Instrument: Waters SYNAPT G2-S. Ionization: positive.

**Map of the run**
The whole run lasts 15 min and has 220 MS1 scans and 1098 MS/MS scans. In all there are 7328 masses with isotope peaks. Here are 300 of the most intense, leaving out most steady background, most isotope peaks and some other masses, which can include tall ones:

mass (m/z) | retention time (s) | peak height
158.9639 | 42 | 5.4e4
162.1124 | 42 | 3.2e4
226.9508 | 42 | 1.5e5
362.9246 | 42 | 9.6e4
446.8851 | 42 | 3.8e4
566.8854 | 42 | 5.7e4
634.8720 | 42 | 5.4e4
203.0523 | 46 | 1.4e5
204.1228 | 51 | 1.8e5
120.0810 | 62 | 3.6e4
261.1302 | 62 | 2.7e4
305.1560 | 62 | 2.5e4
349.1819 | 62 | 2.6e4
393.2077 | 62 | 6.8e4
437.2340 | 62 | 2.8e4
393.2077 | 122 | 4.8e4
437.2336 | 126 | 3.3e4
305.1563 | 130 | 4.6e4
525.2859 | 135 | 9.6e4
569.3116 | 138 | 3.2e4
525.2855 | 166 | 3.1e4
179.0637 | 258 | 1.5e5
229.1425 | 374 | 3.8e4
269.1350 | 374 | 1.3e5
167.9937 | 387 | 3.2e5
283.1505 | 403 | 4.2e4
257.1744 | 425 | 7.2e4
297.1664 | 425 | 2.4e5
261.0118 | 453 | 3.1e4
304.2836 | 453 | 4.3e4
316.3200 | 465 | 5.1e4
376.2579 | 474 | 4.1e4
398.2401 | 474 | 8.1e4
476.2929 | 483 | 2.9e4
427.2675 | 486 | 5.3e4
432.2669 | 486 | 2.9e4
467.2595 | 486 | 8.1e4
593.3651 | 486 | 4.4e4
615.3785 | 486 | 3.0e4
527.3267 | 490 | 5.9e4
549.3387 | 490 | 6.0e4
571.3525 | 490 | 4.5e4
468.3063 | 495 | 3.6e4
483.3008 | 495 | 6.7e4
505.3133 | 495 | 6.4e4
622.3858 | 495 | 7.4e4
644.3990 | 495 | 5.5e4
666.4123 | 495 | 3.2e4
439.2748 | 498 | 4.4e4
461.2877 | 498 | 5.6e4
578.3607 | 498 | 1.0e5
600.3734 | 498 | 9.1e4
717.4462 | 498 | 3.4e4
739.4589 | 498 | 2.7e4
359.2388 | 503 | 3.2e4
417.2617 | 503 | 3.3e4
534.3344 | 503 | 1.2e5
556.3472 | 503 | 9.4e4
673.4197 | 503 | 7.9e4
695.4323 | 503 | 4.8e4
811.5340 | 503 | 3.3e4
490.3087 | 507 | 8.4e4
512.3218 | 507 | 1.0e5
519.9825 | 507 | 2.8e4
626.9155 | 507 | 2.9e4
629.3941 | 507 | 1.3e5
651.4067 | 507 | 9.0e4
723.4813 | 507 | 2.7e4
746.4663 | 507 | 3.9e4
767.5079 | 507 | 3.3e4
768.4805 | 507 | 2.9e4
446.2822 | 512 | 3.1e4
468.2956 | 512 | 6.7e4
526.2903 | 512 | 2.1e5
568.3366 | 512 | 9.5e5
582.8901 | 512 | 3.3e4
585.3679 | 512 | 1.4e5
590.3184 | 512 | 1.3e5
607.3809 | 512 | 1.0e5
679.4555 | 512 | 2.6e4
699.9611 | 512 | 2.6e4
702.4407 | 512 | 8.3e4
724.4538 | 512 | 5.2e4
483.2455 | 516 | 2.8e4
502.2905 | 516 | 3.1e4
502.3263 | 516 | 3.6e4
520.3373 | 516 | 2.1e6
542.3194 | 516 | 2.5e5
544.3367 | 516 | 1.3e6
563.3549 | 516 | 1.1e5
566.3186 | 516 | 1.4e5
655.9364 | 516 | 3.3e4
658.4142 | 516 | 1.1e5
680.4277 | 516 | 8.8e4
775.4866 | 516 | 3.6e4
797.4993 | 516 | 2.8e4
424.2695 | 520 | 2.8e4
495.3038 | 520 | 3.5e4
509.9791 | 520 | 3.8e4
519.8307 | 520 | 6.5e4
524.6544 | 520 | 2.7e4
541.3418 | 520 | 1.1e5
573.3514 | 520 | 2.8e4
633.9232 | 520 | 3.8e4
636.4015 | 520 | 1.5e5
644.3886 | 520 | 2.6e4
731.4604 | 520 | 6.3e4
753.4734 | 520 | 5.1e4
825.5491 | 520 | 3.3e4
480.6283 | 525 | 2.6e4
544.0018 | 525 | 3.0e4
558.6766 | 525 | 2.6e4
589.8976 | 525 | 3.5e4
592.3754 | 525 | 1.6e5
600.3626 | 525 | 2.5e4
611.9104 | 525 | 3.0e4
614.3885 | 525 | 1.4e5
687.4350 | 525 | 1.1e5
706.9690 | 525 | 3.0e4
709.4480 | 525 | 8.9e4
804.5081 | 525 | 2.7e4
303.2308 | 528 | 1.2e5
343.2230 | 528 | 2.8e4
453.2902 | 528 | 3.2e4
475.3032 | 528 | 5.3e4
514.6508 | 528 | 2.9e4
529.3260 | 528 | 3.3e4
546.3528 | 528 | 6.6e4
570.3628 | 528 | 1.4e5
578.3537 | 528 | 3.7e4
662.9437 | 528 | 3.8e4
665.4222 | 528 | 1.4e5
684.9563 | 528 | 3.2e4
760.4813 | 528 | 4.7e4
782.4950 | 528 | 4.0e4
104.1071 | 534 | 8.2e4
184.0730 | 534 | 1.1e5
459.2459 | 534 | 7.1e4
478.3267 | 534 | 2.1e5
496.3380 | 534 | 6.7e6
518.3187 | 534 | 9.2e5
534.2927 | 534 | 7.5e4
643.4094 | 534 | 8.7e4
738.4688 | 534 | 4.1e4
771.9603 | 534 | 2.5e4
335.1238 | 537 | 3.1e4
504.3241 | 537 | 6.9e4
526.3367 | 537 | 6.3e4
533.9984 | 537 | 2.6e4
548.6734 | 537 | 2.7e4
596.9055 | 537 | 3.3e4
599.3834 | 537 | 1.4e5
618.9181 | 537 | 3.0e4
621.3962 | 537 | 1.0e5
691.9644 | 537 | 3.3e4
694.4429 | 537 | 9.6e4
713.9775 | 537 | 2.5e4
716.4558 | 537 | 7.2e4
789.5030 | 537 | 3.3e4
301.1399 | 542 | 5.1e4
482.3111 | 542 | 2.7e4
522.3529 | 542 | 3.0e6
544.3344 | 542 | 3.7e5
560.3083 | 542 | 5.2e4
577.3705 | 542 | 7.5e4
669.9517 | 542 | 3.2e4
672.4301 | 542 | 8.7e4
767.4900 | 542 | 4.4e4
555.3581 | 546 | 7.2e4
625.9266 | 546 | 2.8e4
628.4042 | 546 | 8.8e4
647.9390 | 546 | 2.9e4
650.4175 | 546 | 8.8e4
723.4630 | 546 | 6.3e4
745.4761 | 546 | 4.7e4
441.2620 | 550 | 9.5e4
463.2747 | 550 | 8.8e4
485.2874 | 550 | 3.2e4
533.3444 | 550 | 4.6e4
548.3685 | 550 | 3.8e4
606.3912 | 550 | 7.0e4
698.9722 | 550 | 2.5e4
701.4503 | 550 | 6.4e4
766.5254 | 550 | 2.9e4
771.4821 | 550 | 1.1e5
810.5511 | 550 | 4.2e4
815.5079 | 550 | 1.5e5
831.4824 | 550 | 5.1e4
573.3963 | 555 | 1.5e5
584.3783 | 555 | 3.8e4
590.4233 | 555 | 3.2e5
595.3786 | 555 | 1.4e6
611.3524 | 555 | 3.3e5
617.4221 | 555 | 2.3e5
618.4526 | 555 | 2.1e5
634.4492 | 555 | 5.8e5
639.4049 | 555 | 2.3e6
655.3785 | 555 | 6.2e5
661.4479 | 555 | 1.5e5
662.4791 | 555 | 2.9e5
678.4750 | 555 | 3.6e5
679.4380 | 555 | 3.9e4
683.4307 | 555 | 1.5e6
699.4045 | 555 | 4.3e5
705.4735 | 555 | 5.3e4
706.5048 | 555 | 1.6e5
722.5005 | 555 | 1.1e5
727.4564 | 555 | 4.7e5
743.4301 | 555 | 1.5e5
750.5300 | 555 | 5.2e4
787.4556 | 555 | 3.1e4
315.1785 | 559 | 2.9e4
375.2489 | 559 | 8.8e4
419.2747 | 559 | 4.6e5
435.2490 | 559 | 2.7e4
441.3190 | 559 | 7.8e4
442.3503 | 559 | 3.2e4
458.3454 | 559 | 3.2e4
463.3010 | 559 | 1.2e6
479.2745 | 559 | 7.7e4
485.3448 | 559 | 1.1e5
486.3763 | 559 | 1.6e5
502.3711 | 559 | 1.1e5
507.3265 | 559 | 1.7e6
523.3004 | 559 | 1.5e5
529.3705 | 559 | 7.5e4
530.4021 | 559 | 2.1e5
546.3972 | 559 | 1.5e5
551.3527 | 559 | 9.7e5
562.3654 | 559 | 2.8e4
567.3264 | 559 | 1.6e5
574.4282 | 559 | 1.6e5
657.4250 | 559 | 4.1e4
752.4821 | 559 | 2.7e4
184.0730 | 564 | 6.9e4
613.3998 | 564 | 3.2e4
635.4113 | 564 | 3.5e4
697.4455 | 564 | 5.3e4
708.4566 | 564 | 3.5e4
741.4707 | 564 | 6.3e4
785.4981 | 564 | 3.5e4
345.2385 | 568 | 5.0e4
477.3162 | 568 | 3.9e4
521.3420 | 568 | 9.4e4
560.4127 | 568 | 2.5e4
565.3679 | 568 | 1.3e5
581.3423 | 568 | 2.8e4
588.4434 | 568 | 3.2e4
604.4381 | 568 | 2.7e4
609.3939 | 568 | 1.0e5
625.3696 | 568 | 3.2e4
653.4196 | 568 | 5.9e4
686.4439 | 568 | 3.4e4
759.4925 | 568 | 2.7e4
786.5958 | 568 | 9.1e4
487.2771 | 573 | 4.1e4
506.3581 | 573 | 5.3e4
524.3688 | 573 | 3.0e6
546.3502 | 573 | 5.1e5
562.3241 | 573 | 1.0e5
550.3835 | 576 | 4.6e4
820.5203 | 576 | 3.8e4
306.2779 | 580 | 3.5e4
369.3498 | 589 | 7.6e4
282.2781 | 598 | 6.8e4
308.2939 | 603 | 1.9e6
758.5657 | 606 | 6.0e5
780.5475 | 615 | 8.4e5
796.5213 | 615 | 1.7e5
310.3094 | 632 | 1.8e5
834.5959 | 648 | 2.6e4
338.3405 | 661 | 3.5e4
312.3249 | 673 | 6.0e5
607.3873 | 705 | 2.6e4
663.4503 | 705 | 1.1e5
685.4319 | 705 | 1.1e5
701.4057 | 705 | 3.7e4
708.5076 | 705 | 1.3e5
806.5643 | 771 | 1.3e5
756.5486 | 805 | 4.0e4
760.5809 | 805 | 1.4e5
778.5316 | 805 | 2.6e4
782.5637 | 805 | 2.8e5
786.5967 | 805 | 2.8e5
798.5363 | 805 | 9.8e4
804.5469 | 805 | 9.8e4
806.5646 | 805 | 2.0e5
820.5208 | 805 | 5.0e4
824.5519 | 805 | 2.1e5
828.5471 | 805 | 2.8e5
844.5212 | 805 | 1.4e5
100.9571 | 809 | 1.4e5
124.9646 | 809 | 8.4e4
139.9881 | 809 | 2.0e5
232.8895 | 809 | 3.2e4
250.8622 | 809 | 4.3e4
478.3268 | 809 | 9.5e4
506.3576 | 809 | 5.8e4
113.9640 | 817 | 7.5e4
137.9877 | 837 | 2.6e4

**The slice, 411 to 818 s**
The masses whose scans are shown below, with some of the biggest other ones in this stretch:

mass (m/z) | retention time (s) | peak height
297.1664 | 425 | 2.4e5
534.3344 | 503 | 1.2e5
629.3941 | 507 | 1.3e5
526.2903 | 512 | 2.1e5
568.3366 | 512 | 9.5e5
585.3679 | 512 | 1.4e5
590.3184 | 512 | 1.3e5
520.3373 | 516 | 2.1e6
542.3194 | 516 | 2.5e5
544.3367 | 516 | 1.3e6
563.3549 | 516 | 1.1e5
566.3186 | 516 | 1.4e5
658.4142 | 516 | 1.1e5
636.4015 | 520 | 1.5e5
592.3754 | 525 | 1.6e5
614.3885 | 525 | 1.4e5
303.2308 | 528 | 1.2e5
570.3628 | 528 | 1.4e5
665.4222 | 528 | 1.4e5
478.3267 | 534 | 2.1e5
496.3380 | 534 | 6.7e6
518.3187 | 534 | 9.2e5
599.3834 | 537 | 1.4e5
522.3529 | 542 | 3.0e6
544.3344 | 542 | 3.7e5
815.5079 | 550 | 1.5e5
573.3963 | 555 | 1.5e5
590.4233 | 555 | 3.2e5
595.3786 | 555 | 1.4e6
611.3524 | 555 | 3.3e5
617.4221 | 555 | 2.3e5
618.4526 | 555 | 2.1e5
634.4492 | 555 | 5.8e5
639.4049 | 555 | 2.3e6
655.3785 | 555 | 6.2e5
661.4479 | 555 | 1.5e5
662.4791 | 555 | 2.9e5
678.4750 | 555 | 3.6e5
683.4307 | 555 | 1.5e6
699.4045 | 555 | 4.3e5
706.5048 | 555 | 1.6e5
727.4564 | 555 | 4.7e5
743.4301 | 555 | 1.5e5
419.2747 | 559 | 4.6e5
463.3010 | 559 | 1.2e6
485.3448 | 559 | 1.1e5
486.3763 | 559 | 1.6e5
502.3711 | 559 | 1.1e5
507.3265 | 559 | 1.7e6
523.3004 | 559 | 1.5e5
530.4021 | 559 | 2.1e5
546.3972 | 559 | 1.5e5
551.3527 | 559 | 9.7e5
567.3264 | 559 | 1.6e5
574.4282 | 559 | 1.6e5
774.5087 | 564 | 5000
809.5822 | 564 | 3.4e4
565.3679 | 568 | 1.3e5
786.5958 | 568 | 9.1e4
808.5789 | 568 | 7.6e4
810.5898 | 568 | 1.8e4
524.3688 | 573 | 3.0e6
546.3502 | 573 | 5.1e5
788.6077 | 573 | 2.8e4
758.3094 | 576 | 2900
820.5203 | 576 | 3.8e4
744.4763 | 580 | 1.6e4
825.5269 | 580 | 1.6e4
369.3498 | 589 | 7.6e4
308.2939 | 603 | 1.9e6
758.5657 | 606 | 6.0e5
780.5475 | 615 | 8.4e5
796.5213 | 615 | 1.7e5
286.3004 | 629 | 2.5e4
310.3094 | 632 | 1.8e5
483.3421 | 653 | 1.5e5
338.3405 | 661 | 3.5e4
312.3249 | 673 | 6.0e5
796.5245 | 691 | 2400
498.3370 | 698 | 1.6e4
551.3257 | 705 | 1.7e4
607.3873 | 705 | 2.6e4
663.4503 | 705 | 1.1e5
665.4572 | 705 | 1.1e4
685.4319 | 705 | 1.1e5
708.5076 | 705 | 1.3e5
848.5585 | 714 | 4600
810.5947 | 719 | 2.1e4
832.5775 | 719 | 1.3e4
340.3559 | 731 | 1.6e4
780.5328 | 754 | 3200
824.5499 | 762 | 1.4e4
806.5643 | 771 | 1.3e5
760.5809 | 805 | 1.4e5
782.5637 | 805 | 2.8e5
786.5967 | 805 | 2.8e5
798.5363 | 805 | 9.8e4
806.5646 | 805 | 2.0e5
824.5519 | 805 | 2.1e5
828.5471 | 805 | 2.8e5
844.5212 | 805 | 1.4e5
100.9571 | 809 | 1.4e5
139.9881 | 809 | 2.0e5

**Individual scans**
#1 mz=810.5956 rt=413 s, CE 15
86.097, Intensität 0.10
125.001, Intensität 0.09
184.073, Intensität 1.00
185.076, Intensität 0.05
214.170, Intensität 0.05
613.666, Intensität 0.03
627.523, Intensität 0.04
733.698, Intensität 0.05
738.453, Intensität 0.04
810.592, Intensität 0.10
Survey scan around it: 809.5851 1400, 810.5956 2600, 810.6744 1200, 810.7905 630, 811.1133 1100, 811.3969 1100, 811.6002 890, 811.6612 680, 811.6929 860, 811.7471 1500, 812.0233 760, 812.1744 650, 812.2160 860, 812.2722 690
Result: [M+H]+ of PC 38:4, C46H84NO8P. A better scan would help confirm this. The spectrum may be mixed.
Fragment ions: 86.097 = C5H12N+; 184.073 = C5H15NO4P+; 810.592 = C46H85NO8P+ (precursor)

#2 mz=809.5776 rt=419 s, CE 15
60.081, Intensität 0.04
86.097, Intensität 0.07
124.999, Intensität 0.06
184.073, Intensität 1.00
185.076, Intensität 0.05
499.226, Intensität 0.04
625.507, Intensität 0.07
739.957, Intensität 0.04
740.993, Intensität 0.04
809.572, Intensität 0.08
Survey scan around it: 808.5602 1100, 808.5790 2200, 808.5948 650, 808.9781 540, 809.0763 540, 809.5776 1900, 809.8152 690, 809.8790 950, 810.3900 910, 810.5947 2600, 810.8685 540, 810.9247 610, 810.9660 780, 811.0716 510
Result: Ion formula probably C45H82N2O8P+. A better scan would help confirm this. The spectrum may be mixed.
Fragment ions: 86.097 = C5H12N+; 184.073 = C5H15NO4P+; 809.572 = C45H82N2O8P+ (precursor)

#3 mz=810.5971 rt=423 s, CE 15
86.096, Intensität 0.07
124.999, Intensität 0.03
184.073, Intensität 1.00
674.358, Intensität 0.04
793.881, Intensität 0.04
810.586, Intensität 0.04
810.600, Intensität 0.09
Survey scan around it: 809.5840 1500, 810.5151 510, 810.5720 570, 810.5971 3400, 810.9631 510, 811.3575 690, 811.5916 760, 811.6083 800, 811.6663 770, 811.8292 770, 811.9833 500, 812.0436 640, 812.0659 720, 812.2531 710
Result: Likely formula C46H84NO8P ([M+H]+, ion C46H85NO8P+). Likely class: Glycerophospholipids. A better scan would help confirm this. The spectrum may be mixed.
Fragment ions: 86.096 = C5H12N+; 184.073 = C5H15NO4P+; 810.600 = C46H85NO8P+ (precursor)

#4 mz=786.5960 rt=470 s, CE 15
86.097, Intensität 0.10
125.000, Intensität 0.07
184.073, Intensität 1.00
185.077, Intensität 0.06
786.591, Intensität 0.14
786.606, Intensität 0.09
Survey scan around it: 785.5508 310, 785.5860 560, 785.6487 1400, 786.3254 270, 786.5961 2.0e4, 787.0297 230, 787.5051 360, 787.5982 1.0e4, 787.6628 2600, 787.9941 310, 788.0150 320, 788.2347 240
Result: phosphatidylcholine; PC 36:2; C44H84NO8P; [M+H]+.
Fragment ions: 86.097 = C5H12N+; 125.000 = C2H6O4P+; 184.073 = C5H15NO4P+; 786.606 = C44H85NO8P+ (precursor)

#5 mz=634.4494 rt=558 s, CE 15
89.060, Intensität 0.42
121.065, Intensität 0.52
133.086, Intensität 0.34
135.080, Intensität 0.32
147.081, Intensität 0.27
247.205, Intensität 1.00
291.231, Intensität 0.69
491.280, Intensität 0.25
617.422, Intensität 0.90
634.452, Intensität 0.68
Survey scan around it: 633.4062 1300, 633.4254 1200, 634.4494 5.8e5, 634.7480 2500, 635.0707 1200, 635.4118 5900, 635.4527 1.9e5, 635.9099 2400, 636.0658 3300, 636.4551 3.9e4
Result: [M+NH4]+ of C33H60O10; best candidate, uncertain: Nonoxynol-9, CCCCCCCCCc1ccc(OCCOCCOCCOCCOCCOCCOCCOCCOCCO)cc1.
Candidates for C33H60O10 [M+NH4]+, with the chance of each: Nonoxynol-9, CCCCCCCCCc1ccc(OCCOCCOCCOCCOCCOCCOCCOCCOCCO)cc1, p=0.62; CCCCCCC(C)(C)c1ccc(OCCOCCOCCOCCOCCOCCOCCOCCOCCO)cc1, p=0.07; CCC(C)CCC(CC)c1ccc(OCCOCCOCCOCCOCCOCCOCCOCCOCCO)cc1, p=0.06; CCC(C)CC(C)(CC)c1ccc(OCCOCCOCCOCCOCCOCCOCCOCCOCCO)cc1, p=0.04; none of these, p=0.21
Fragment ions: 89.060 = C4H9O2+; 121.065 = C8H9O+; 133.086 = C6H13O3+; 135.080 = C9H11O+; 147.081 = C10H11O+; 247.205 = C17H27O+; 291.231 = C19H31O2+; 634.452 = C33H64NO10+ (precursor)

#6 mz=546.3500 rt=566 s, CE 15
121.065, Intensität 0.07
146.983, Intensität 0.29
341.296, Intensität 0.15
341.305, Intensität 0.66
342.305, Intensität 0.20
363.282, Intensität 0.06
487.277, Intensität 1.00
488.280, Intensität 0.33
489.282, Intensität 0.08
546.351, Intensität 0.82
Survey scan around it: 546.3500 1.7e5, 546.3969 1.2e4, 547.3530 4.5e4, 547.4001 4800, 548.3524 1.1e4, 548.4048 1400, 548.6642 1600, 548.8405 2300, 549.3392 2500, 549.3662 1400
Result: Tentatively the lipid LPC 18:0 (C26H54NO7P, [M+Na]+).
Fragment ions: 121.065 = C8H9O+; 146.983 = C2H5NaO4P+; 341.305 = C21H41O3+; 487.277 = C23H45NaO7P+; 546.351 = C26H54NNaO7P+ (precursor)

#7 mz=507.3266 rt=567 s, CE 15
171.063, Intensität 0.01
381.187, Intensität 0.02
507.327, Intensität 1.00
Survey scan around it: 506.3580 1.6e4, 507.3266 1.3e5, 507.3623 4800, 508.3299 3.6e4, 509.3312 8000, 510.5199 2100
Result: Likely formula C27H48O7 ([M+Na]+, ion C27H48NaO7+). A better scan would help confirm this.
Candidates for C27H48O7 [M+Na]+, with the chance of each: CCCCCCC(C)(C)c1ccc(OCCOCCOCCOCCOCCOCCO)cc1, p=0.13; CCC(C)(CC(C)(C)C)c1ccc(OCCOCCOCCOCCOCCOCCO)cc1 (in silico), p=0.03; none of these, p=0.84
Fragment ions: 171.063 = C6H12NaO4+; 381.187 = C18H30NaO7+; 507.327 = C27H48NaO7+ (precursor)

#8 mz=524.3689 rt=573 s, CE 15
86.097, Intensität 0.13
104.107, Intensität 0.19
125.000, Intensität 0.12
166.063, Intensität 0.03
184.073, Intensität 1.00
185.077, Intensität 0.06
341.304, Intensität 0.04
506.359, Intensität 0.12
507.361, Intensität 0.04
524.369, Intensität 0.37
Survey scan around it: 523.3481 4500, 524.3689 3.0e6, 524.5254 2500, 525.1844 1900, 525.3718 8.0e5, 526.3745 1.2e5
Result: Comes out with scan 6, and the two masses fit one molecule, C26H54NO7P, as [M+Na]+ there and [M+H]+ here. Level 3: LPC 18:0 | C26H54NO7P | [M+H]+.
Fragment ions: 86.097 = C5H12N+; 104.107 = C5H14NO+; 125.000 = C2H6O4P+; 184.073 = C5H15NO4P+; 506.359 = C26H53NO6P+; 524.369 = C26H55NO7P+ (precursor)

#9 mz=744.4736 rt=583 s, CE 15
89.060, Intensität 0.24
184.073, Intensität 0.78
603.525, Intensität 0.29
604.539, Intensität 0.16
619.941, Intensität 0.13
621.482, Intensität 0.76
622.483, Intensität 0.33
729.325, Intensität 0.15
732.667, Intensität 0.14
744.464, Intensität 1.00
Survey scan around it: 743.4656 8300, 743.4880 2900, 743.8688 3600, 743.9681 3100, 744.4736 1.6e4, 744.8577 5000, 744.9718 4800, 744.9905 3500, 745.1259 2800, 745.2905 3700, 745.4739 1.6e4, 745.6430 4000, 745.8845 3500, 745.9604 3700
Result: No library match. Formula: undetermined. The spectrum may be mixed.

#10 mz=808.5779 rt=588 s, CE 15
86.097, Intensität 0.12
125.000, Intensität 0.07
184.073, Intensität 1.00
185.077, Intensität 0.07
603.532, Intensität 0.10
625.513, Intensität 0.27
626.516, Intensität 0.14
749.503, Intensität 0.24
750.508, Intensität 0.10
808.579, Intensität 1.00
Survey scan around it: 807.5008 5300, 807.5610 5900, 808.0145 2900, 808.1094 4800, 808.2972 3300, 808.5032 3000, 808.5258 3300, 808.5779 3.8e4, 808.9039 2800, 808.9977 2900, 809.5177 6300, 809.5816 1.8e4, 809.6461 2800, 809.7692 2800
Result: This mass peaks at the same time as that of scan 4, and the two masses fit one molecule, C44H84NO8P, as [M+H]+ there and [M+Na]+ here. The ion is then C44H84NNaO8P+.
Fragment ions: 86.097 = C5H12N+; 808.579 = C44H84NNaO8P+ (precursor)

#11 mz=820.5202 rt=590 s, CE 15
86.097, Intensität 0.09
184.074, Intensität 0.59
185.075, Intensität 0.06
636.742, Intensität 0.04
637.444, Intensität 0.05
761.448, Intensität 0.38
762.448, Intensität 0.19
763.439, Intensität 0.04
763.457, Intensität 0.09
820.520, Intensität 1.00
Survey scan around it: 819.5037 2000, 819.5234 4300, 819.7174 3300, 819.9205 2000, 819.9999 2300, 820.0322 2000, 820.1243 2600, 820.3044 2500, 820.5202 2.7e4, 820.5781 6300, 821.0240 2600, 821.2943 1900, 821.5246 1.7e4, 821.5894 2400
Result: Ion formula probably C42H81KNNaO8P+. Another ion of the same compound would help confirm this. The spectrum may be mixed.
Fragment ions: 86.097 = C5H12N+; 761.448 = C39H72KNaO8P+; 762.448 = C38H71KNNaO8P+; 820.520 = C42H81KNNaO8P+ (precursor)

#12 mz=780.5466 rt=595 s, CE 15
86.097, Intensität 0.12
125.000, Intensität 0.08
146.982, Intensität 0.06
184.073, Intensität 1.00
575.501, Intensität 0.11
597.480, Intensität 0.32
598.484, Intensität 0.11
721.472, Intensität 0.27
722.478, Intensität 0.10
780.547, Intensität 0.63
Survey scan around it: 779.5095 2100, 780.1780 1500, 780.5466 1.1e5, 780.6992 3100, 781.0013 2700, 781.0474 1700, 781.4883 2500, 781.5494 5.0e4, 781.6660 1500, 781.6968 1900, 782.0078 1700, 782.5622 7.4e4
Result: Ion formula probably C42H80NNaO8P+. Likely class: Glycerophospholipids.
Fragment ions: 86.097 = C5H12N+; 146.982 = C2H5NaO4P+; 780.547 = C42H80NNaO8P+ (precursor)

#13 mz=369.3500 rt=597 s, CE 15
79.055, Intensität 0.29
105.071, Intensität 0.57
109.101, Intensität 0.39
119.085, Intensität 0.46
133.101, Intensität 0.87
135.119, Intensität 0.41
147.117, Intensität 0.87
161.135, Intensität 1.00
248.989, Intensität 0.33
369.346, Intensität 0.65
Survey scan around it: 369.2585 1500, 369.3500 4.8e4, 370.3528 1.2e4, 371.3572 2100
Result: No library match. Formula: undetermined.

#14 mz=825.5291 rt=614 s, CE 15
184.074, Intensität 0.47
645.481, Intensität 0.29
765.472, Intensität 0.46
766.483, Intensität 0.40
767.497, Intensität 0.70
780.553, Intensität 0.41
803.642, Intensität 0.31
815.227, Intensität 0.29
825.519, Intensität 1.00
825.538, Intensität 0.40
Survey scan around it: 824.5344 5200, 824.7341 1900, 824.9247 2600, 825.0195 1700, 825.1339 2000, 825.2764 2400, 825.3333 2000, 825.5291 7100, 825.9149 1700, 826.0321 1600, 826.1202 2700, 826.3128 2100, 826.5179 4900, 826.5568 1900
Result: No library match. Formula: undetermined. The spectrum may be mixed.

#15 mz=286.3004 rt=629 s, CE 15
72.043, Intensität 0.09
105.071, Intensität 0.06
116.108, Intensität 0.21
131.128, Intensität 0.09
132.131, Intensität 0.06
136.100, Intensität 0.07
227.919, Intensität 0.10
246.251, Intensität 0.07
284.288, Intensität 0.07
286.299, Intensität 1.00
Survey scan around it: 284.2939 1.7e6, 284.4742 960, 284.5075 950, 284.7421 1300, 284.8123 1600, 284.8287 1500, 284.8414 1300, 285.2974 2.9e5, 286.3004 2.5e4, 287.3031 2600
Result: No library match. Formula: undetermined.

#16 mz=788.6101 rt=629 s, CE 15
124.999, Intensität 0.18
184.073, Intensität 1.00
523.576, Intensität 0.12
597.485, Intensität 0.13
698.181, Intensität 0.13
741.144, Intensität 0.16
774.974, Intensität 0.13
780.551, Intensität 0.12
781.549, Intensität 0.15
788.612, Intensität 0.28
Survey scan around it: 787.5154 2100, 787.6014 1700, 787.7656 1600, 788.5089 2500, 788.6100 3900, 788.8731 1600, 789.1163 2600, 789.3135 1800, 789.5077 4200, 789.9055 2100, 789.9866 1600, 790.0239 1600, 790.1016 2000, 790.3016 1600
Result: Ion formula probably C44H87NO8P+. The spectrum may be mixed.
Fragment ions: 124.999 = C2H6O4P+; 184.073 = C5H15NO4P+; 597.485 = C32H70O7P+; 788.612 = C44H87NO8P+ (precursor)

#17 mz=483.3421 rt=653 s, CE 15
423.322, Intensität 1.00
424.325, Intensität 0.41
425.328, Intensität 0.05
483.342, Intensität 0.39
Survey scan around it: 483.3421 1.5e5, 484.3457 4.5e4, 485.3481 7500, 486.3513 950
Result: Likely formula C29H48O4 ([M+Na]+, ion C29H48NaO4+). A better scan would help confirm this.
Candidates for C29H48O4 [M+Na]+, with the chance of each: CC(=O)OC1CCC2(C)C3CCC4(C)C(C(C)CCCC(C)C)CCC4C3CC(=O)C2(O)C1, p=0.15; none of these, p=0.85
Fragment ions: 423.322 = C27H44NaO2+; 483.342 = C29H48NaO4+ (precursor)

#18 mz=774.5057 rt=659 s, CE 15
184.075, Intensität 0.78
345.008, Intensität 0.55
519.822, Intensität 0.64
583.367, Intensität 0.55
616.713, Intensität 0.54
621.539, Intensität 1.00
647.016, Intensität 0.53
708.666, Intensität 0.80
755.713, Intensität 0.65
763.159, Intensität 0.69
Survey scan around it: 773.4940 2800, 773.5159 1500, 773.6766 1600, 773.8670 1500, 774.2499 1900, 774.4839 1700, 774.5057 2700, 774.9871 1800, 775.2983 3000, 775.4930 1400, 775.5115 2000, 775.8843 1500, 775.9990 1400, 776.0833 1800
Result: Tentatively the lipid PC 36:7;O (C44H74NO9P, [M+H-H2O]+). The spectrum may be mixed.

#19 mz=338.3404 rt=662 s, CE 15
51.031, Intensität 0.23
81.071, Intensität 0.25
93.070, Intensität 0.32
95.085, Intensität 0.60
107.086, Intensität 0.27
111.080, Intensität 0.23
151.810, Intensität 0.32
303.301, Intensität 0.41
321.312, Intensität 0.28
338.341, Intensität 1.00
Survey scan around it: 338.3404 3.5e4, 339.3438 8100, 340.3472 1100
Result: Composition C22H44NO+; not identified further. A better scan would help confirm this. Some main peaks are unassigned, so the spectrum may be mixed.

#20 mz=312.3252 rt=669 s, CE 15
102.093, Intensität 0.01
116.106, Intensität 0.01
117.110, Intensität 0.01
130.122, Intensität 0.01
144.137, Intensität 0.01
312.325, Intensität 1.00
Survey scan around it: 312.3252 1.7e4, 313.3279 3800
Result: Likely formula C20H41NO ([M+H]+, ion C20H42NO+). Likely class: Fatty Acyls. A better scan would help confirm this.
Candidates for C20H41NO [M+H]+, with the chance of each: N,N-dimethyloctadecanamide, CCCCCCCCCCCCCCCCCC(=O)N(C)C, p=0.30; none of these, p=0.70
Fragment ions: 116.106 = C6H14NO+; 130.122 = C7H16NO+; 312.325 = C20H42NO+ (precursor)

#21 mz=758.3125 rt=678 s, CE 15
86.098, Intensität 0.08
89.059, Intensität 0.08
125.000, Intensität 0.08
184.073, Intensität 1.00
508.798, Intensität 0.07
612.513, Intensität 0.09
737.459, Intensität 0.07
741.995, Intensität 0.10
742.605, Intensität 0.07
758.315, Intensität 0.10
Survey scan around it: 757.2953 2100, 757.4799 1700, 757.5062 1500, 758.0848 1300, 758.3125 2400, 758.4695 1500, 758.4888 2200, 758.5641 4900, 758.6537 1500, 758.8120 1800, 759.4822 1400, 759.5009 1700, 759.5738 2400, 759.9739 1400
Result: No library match. Formula: undetermined. The spectrum may be mixed.

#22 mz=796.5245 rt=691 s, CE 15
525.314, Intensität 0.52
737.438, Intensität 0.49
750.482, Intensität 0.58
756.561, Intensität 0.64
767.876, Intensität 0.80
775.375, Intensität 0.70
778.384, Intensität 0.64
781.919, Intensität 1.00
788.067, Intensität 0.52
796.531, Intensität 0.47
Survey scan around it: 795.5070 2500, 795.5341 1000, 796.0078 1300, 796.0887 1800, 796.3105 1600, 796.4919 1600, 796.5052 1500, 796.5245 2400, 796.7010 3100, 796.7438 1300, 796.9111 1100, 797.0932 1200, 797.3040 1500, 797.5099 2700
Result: Ion formula probably C42H80KNO8P+. Another ion of the same compound would help confirm this. The spectrum may be mixed.

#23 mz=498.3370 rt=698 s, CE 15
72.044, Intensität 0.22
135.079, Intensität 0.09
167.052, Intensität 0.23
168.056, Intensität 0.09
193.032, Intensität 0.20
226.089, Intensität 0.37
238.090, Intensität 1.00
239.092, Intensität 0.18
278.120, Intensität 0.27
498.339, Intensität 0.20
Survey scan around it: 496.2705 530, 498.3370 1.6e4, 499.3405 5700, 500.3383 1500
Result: Ion formula probably C31H48NO2S+.
Fragment ions: 72.044 = C3H6NO+; 167.052 = C9H11OS+; 193.032 = C10H9O2S+; 226.089 = C11H16NO2S+; 238.090 = C12H16NO2S+; 278.120 = C15H20NO2S+; 498.339 = C31H48NO2S+ (precursor)

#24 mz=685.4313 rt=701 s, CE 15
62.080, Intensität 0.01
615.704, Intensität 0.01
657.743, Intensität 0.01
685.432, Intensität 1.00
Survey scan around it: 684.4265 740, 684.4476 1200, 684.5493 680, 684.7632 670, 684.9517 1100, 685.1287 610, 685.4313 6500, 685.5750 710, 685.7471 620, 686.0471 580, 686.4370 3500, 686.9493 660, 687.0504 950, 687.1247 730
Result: Composition C42H63NaO4P+; not identified further. Another ion of the same compound would help confirm this. The spectrum may be mixed.

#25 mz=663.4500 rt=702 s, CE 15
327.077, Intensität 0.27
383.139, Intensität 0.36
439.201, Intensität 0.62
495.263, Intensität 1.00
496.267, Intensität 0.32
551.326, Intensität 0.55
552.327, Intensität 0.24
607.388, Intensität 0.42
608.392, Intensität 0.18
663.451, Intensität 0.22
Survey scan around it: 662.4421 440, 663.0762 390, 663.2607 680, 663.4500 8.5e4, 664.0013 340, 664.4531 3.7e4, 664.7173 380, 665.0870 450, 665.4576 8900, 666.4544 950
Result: Comes out with scan 24, and together they fit one molecule, C42H63O4P, as [M+Na]+ there and [M+H]+ here. Neutral formula C42H63O4P ([M+H]+); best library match Tris(2,4-di-tert-butylphenyl)phosphate, SMILES CC(C)(C)c1ccc(OP(=O)(Oc2ccc(C(C)(C)C)cc2C(C)(C)C)Oc2ccc(C(C)(C)C)cc2C(C)(C)C)c(C(C)(C)C)c1. Belongs to Organic acids and derivatives > Organic phosphoric acids and derivatives.
Fragment ions: 327.077 = C18H16O4P+; 383.139 = C22H24O4P+; 439.201 = C26H32O4P+; 495.263 = C30H40O4P+; 551.326 = C34H48O4P+; 607.388 = C38H56O4P+; 663.451 = C42H64O4P+ (precursor)

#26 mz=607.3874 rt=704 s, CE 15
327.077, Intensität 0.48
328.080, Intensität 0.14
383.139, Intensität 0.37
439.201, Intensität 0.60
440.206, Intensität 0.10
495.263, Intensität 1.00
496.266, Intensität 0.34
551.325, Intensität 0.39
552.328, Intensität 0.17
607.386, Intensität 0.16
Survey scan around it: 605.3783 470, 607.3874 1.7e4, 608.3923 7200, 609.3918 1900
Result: Appears at about the same time as scan 25, whose fragments include this mass, so it may be a piece formed before the scan. Going by this scan only: Likely formula C38H55O4P ([M+H]+, ion C38H56O4P+). Likely class: Organic phosphoric acids and derivatives.
Candidates for C38H55O4P [M+H]+, with the chance of each: CC(C)(C)c1ccc(OP(=O)(Oc2ccc(C(C)(C)C)cc2C(C)(C)C)Oc2ccc(C(C)(C)C)cc2C(C)(C)C)cc1 (in silico), p=0.20; none of these, p=0.80
Fragment ions: 327.077 = C18H16O4P+; 383.139 = C22H24O4P+; 439.201 = C26H32O4P+; 495.263 = C30H40O4P+; 607.386 = C38H56O4P+ (precursor)

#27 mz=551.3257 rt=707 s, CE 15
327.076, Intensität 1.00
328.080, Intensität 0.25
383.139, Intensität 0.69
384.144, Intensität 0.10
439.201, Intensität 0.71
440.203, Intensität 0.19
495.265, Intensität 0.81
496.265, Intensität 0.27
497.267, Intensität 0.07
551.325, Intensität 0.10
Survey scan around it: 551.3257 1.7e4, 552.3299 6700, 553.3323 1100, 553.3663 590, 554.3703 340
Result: Comes out with scan 25, whose fragments include this mass, so it may be a piece broken off in the ion source. From this scan alone: [M+H]+ of C34H47O4P; best candidate, uncertain: bis(2,4-ditert-butylphenyl) phenyl phosphate, CC(C)(C)c1ccc(OP(=O)(Oc2ccccc2)Oc2ccc(C(C)(C)C)cc2C(C)(C)C)c(C(C)(C)C)c1. Likely class: Organic phosphoric acids and derivatives.
Candidates for C34H47O4P [M+H]+, with the chance of each: bis(2,4-ditert-butylphenyl) phenyl phosphate, CC(C)(C)c1ccc(OP(=O)(Oc2ccccc2)Oc2ccc(C(C)(C)C)cc2C(C)(C)C)c(C(C)(C)C)c1, p=0.66; none of these, p=0.34
Fragment ions: 327.076 = C18H16O4P+; 383.139 = C22H24O4P+; 439.201 = C26H32O4P+; 495.265 = C30H40O4P+; 551.325 = C34H48O4P+ (precursor)

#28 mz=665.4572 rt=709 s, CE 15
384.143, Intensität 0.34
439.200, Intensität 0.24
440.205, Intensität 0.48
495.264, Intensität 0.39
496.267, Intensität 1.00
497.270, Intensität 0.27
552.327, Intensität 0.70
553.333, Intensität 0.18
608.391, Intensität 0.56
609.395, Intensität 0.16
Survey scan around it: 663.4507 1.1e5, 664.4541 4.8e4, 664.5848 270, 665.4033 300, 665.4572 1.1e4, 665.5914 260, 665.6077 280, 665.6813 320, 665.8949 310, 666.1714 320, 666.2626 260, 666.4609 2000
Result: Ion formula probably C42H64O4P+. The selected precursor is its M+2 isotope peak.

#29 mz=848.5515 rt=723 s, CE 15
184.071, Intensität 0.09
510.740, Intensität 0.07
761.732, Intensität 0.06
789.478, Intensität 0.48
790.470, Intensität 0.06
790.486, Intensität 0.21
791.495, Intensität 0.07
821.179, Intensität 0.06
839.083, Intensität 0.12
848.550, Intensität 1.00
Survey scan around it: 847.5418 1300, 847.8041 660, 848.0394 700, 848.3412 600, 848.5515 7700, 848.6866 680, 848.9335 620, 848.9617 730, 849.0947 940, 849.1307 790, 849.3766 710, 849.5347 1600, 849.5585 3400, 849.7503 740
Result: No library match. Formula: undetermined. Mass differences fit C3H9N to 789.478. The spectrum may be mixed.

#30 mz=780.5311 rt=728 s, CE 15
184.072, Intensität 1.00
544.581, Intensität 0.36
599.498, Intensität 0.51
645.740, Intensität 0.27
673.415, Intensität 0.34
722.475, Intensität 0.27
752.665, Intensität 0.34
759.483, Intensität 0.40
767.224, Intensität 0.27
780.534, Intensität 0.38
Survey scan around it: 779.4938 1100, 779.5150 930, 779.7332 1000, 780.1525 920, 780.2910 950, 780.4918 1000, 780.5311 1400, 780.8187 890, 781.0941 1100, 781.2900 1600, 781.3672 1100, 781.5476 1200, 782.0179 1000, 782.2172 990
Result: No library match. Formula: undetermined. The spectrum may be mixed.

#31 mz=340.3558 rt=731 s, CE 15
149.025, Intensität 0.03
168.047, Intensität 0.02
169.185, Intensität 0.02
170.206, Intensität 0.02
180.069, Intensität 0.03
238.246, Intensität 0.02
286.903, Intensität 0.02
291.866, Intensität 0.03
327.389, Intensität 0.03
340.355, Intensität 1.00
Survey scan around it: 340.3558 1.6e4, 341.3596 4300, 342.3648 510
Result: Composition C22H46NO+; not identified further. A better scan would help confirm this.

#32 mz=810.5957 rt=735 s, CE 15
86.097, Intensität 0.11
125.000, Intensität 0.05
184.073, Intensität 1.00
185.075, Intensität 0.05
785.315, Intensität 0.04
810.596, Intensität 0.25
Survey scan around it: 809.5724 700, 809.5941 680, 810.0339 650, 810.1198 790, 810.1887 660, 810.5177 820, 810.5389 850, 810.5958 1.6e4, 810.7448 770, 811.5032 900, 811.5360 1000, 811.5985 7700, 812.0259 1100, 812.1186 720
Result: Likely formula C46H84NO8P ([M+H]+, ion C46H85NO8P+). Likely class: Glycerophospholipids. A better scan would help confirm this. The spectrum may be mixed.
Fragment ions: 86.097 = C5H12N+; 125.000 = C2H6O4P+; 184.073 = C5H15NO4P+; 810.596 = C46H85NO8P+ (precursor)

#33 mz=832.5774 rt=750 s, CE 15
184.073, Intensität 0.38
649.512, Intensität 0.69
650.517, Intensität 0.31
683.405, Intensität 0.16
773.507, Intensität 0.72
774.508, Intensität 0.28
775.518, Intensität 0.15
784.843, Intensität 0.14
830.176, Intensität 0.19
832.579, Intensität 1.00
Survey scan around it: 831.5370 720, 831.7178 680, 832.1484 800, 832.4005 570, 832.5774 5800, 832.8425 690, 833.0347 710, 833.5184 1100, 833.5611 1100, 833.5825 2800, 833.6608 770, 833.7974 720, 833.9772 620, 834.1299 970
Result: This mass peaks at the same time as that of scan 32, and the two masses fit one molecule, C46H84NO8P, as [M+H]+ there and [M+Na]+ here. Tentatively the lipid PC O-38:5;O (C46H84NO8P, [M+Na]+). A better scan would help confirm this. The spectrum may be mixed.
Fragment ions: 773.507 = C43H75NaO8P+; 775.518 = C42H75NNaO8P+•; 832.579 = C46H84NNaO8P+ (precursor)

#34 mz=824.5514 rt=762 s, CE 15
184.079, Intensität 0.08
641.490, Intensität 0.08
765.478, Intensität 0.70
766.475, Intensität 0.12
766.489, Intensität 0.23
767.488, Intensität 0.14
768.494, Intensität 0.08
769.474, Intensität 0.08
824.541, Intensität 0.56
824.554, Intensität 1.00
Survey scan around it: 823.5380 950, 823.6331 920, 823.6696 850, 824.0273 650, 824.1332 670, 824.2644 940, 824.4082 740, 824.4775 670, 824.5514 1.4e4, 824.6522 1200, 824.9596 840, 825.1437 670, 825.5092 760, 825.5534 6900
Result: Ion formula probably C44H84KNO8P+. Another ion of the same compound would help confirm this. The spectrum may be mixed.

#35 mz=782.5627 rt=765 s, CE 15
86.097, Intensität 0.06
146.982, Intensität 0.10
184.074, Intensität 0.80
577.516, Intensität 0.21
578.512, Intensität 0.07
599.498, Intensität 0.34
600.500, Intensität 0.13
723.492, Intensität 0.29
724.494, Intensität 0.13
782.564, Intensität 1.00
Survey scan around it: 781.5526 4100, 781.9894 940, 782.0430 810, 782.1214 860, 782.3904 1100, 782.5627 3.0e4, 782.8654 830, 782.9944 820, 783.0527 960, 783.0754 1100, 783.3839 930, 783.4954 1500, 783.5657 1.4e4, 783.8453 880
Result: C42H82NO8P, [M+Na]+: PC 34:1 or an isomer (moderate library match).
Fragment ions: 86.097 = C5H12N+; 146.982 = C2H5NaO4P+; 723.492 = C39H73NaO8P+; 782.564 = C42H82NNaO8P+ (precursor)

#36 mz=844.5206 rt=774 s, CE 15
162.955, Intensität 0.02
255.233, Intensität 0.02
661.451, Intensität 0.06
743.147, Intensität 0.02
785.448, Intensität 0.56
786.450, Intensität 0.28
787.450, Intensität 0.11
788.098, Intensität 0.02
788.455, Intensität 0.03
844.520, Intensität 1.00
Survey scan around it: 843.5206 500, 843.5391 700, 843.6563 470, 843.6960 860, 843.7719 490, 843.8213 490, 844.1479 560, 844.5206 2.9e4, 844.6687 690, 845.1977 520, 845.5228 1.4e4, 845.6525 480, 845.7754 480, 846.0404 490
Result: Tentatively the lipid PC 38:6 (C46H80NO8P, [M+K]+). Another ion of the same compound would help confirm this.
Fragment ions: 785.448 = C43H71KO8P+; 844.520 = C46H80KNO8P+ (precursor)

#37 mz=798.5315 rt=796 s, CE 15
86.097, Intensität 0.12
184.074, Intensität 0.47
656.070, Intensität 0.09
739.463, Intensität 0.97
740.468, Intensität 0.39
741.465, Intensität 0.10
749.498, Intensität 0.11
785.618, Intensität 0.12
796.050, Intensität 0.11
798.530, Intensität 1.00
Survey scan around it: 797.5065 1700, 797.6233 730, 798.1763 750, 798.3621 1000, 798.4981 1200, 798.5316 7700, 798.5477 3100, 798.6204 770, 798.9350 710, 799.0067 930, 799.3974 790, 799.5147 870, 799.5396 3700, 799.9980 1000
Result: This mass peaks at the same time as that of scan 35, and together they fit one molecule, C42H82NO8P, as [M+Na]+ there and [M+K]+ here. Without that clue: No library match. Formula: undetermined. Mass differences fit C3H9N to 739.463. The spectrum may be mixed.

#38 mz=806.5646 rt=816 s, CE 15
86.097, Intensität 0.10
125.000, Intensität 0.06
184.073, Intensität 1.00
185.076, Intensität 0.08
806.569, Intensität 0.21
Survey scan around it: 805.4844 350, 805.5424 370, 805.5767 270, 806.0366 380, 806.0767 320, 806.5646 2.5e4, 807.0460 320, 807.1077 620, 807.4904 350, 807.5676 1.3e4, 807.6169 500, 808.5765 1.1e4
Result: This mass peaks at the same time as that of scan 36, and together they fit one molecule, C46H80NO8P, as [M+K]+ there and [M+H]+ here. [M+H]+ of PC 38:6, C46H80NO8P (rule-based lipid annotation).
Fragment ions: 86.097 = C5H12N+; 125.000 = C2H6O4P+; 184.073 = C5H15NO4P+; 806.569 = C46H81NO8P+ (precursor)

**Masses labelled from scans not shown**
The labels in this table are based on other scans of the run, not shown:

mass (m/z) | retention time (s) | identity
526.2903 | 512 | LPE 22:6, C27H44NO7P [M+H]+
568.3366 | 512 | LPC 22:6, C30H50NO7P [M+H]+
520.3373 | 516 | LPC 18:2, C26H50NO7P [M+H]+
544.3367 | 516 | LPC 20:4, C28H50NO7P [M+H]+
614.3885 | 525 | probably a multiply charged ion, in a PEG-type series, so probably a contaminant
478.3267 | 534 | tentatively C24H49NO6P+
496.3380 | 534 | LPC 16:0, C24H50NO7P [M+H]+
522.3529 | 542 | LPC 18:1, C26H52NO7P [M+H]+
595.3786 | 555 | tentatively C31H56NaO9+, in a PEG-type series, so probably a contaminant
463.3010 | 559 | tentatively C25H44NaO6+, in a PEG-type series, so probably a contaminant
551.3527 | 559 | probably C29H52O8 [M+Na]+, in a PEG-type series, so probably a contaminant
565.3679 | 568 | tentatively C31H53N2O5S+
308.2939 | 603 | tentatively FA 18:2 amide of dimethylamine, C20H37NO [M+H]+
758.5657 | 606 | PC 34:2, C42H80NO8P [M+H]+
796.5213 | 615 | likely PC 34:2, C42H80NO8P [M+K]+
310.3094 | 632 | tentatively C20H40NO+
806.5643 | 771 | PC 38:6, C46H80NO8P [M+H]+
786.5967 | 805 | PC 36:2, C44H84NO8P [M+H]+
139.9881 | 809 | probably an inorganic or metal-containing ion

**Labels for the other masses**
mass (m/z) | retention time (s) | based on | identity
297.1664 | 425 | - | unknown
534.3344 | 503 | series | likely a PEG-type polymer or detergent, one of a series with steps of C2H4O
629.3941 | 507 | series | likely a PEG-type polymer or detergent, one of a series with steps of C2H4O
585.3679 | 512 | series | likely a PEG-type polymer or detergent, one of a series with steps of C2H4O
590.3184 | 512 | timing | probably [M+Na]+ of the molecule that gives 568.3366 (LPC 22:6)
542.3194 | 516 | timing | probably [M+Na]+ of the molecule that gives 520.3373 (LPC 18:2)
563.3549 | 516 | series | likely a PEG-type polymer or detergent, one of a series with steps of C2H4O
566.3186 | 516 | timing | probably [M+Na]+ of the molecule that gives 544.3367 (LPC 20:4)
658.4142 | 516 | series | likely a PEG-type polymer or detergent, one of a series with steps of C2H4O
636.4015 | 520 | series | likely a PEG-type polymer or detergent, one of a series with steps of C2H4O
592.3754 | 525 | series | likely a PEG-type polymer or detergent, one of a series with steps of C2H4O
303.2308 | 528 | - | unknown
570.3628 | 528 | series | likely a PEG-type polymer or detergent, one of a series with steps of C2H4O
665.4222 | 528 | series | likely a PEG-type polymer or detergent, one of a series with steps of C2H4O
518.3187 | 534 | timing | probably [M+Na]+ of the molecule that gives 496.3380 (LPC 16:0)
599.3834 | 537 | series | likely a PEG-type polymer or detergent, one of a series with steps of C2H4O
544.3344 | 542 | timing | probably [M+Na]+ of the molecule that gives 522.3529 (LPC 18:1)
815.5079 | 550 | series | likely a PEG-type polymer or detergent, one of a series with steps of C2H4O
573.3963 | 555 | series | likely a PEG-type polymer or detergent, one of a series with steps of C2H4O
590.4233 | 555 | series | likely a PEG-type polymer or detergent, one of a series with steps of C2H4O
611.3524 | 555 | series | likely a PEG-type polymer or detergent, one of a series with steps of C2H4O
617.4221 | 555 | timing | probably [M+H]+ of the molecule that gives 634.4492 (tentatively Nonoxynol-9), usually a lab contaminant
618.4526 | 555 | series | likely a PEG-type polymer or detergent, one of a series with steps of C2H4O
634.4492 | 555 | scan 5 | tentatively Nonoxynol-9, C33H60O10 [M+NH4]+, usually a lab contaminant
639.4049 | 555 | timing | probably [M+Na]+ of the molecule that gives 634.4492 (tentatively Nonoxynol-9), usually a lab contaminant
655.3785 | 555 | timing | probably [M+K]+ of the molecule that gives 634.4492 (tentatively Nonoxynol-9), usually a lab contaminant
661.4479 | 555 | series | likely a PEG-type polymer or detergent, one of a series with steps of C2H4O
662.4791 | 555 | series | likely a PEG-type polymer or detergent, one of a series with steps of C2H4O
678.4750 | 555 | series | likely a PEG-type polymer or detergent, one of a series with steps of C2H4O
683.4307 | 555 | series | likely a PEG-type polymer or detergent, one of a series with steps of C2H4O
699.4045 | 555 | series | likely a PEG-type polymer or detergent, one of a series with steps of C2H4O
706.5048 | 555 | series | likely a PEG-type polymer or detergent, one of a series with steps of C2H4O
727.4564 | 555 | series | likely a PEG-type polymer or detergent, one of a series with steps of C2H4O
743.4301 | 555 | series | likely a PEG-type polymer or detergent, one of a series with steps of C2H4O
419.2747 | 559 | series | likely a PEG-type polymer or detergent, one of a series with steps of C2H4O
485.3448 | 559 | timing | probably [M+H]+ of the molecule that gives 507.3265 (C27H48O7), in a PEG-type series, so probably a contaminant
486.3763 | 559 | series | likely a PEG-type polymer or detergent, one of a series with steps of C2H4O
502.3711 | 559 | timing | probably [M+NH4]+ of the molecule that gives 507.3265 (C27H48O7), in a PEG-type series, so probably a contaminant
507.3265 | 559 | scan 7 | probably C27H48O7 [M+Na]+, in a PEG-type series, so probably a contaminant
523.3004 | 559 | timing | probably [M+K]+ of the molecule that gives 507.3265 (C27H48O7), in a PEG-type series, so probably a contaminant
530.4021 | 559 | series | likely a PEG-type polymer or detergent, one of a series with steps of C2H4O
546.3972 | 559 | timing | probably [M+NH4]+ of the molecule that gives 551.3527 (C29H52O8), in a PEG-type series, so probably a contaminant
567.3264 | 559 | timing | probably [M+K]+ of the molecule that gives 551.3527 (C29H52O8), in a PEG-type series, so probably a contaminant
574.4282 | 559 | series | likely a PEG-type polymer or detergent, one of a series with steps of C2H4O
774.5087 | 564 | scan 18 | tentatively PC 36:7;O, C44H74NO9P [M+H-H2O]+ (the spectrum may be mixed)
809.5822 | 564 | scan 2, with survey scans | probably an isotope peak of 808.5789, and not the ion that its scan alone suggests
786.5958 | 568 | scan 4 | PC 36:2, C44H84NO8P [M+H]+
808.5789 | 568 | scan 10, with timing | probably [M+Na]+ of the molecule that gives 786.5958 (PC 36:2)
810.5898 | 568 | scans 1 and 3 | likely PC 38:4, C46H84NO8P [M+H]+ (the spectrum may be mixed)
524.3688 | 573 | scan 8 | LPC 18:0, C26H54NO7P [M+H]+
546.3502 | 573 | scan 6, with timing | probably [M+Na]+ of the molecule that gives 524.3688 (LPC 18:0)
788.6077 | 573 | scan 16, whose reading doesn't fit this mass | unknown
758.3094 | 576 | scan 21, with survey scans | probably an isotope peak of 757.3049
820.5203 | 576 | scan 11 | tentatively C42H81KNNaO8P+ (the spectrum may be mixed)
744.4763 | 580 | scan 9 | unknown
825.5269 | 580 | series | likely a PEG-type polymer or detergent, one of a series with steps of C2H4O
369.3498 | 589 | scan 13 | unknown
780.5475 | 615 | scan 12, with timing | probably [M+Na]+ of the molecule that gives 796.5213 (likely PC 34:2)
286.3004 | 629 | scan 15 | unknown
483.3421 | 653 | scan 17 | probably C29H48O4 [M+Na]+
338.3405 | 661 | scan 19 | probably C22H44NO+ (the spectrum may be mixed)
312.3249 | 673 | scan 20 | probably C20H41NO [M+H]+
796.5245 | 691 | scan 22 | tentatively C42H80KNO8P+ (the spectrum may be mixed)
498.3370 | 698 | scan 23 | tentatively C31H48NO2S+
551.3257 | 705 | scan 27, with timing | tentatively bis(2,4-ditert-butylphenyl) phenyl phosphate, C34H47O4P [M+H]+, usually a lab contaminant, though it may just be an in-source fragment of the molecule that gives 663.4503 (putatively Tris(2,4-di-tert-butylphenyl)phosphate), usually a lab contaminant
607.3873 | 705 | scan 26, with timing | C38H56O4P+, probably an in-source fragment of the molecule that gives 663.4503 (putatively Tris(2,4-di-tert-butylphenyl)phosphate), usually a lab contaminant
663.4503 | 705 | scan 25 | putatively Tris(2,4-di-tert-butylphenyl)phosphate, C42H63O4P [M+H]+, usually a lab contaminant
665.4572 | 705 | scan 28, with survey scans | probably an isotope peak of 663.4503
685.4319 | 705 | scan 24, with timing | probably [M+Na]+ of the molecule that gives 663.4503 (putatively Tris(2,4-di-tert-butylphenyl)phosphate), usually a lab contaminant
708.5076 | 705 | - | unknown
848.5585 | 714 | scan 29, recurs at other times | unknown (perhaps background, or a peak's tail)
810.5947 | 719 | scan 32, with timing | probably [M+H]+ of the molecule that gives 832.5775 (tentatively PC O-38:5;O)
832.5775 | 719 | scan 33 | tentatively PC O-38:5;O, C46H84NO8P [M+Na]+ (the spectrum may be mixed)
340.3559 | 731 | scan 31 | probably C22H46NO+
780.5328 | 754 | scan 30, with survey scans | probably an isotope peak of 778.5292
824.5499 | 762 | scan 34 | tentatively C44H84KNO8P+ (the spectrum may be mixed)
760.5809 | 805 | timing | probably [M+H]+ of the molecule that gives 782.5637 (tentatively PC 34:1 or an isomer)
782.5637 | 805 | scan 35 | tentatively PC 34:1 or an isomer, C42H82NO8P [M+Na]+
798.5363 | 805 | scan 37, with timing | probably [M+K]+ of the molecule that gives 782.5637 (tentatively PC 34:1 or an isomer)
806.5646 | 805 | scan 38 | PC 38:6, C46H80NO8P [M+H]+
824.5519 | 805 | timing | probably [M+K]+ of the molecule that gives 786.5967 (PC 36:2)
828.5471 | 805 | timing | probably [M+Na]+ of the molecule that gives 806.5646 (PC 38:6)
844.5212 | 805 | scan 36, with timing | probably [M+K]+ of the molecule that gives 806.5646 (PC 38:6)
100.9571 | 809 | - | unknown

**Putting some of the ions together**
- At 512 s, 2 masses probably come from one molecule, LPC 22:6 (C30H50NO7P): 568.3366 [M+H]+ and 590.3184 [M+Na]+.
- At 516 s, 2 masses probably come from one molecule, LPC 18:2 (C26H50NO7P): 520.3373 [M+H]+ and 542.3194 [M+Na]+.
- At 516 s, 2 masses probably come from one molecule, LPC 20:4 (C28H50NO7P): 544.3367 [M+H]+ and 566.3186 [M+Na]+.
- At 534 s, 2 masses probably come from one molecule, LPC 16:0 (C24H50NO7P): 496.3380 [M+H]+ and 518.3187 [M+Na]+.
- At 542 s, 2 masses probably come from one molecule, LPC 18:1 (C26H52NO7P): 522.3529 [M+H]+ and 544.3344 [M+Na]+.
- At 555 s, 4 masses probably come from one molecule, tentatively Nonoxynol-9 (C33H60O10), usually a lab contaminant: 634.4492 [M+NH4]+, 617.4221 [M+H]+, 639.4049 [M+Na]+ and 655.3785 [M+K]+.
- At 559 s, 4 masses probably come from one molecule, C27H48O7, in a PEG-type series, so probably a contaminant: 507.3265 [M+Na]+, 485.3448 [M+H]+, 502.3711 [M+NH4]+ and 523.3004 [M+K]+.
- At 559 s, 3 masses probably come from one molecule, C29H52O8, in a PEG-type series, so probably a contaminant: 551.3527 [M+Na]+, 546.3972 [M+NH4]+ and 567.3264 [M+K]+.
- At 568 s, 2 masses probably come from one molecule, PC 36:2 (C44H84NO8P): 786.5958 [M+H]+ and 808.5789 [M+Na]+.
- At 573 s, 2 masses probably come from one molecule, LPC 18:0 (C26H54NO7P): 524.3688 [M+H]+ and 546.3502 [M+Na]+.
- At 615 s, 2 masses probably come from one molecule, likely PC 34:2 (C42H80NO8P): 796.5213 [M+K]+ and 780.5475 [M+Na]+.
- At 705 s, 3 masses probably come from one molecule, putatively Tris(2,4-di-tert-butylphenyl)phosphate (C42H63O4P), usually a lab contaminant: 663.4503 [M+H]+, 685.4319 [M+Na]+ and 607.3873 fragment.
- At 719 s, 2 masses probably come from one molecule, tentatively PC O-38:5;O (C46H84NO8P): 832.5775 [M+Na]+ and 810.5947 [M+H]+.
- At 805 s, 3 masses probably come from one molecule, PC 38:6 (C46H80NO8P): 806.5646 [M+H]+, 828.5471 [M+Na]+ and 844.5212 [M+K]+.
- At 805 s, 2 masses probably come from one molecule, PC 36:2 (C44H84NO8P): 786.5967 [M+H]+ and 824.5519 [M+K]+.
- At 805 s, 3 masses probably come from one molecule, tentatively PC 34:1 or an isomer (C42H82NO8P): 782.5637 [M+Na]+, 760.5809 [M+H]+ and 798.5363 [M+K]+.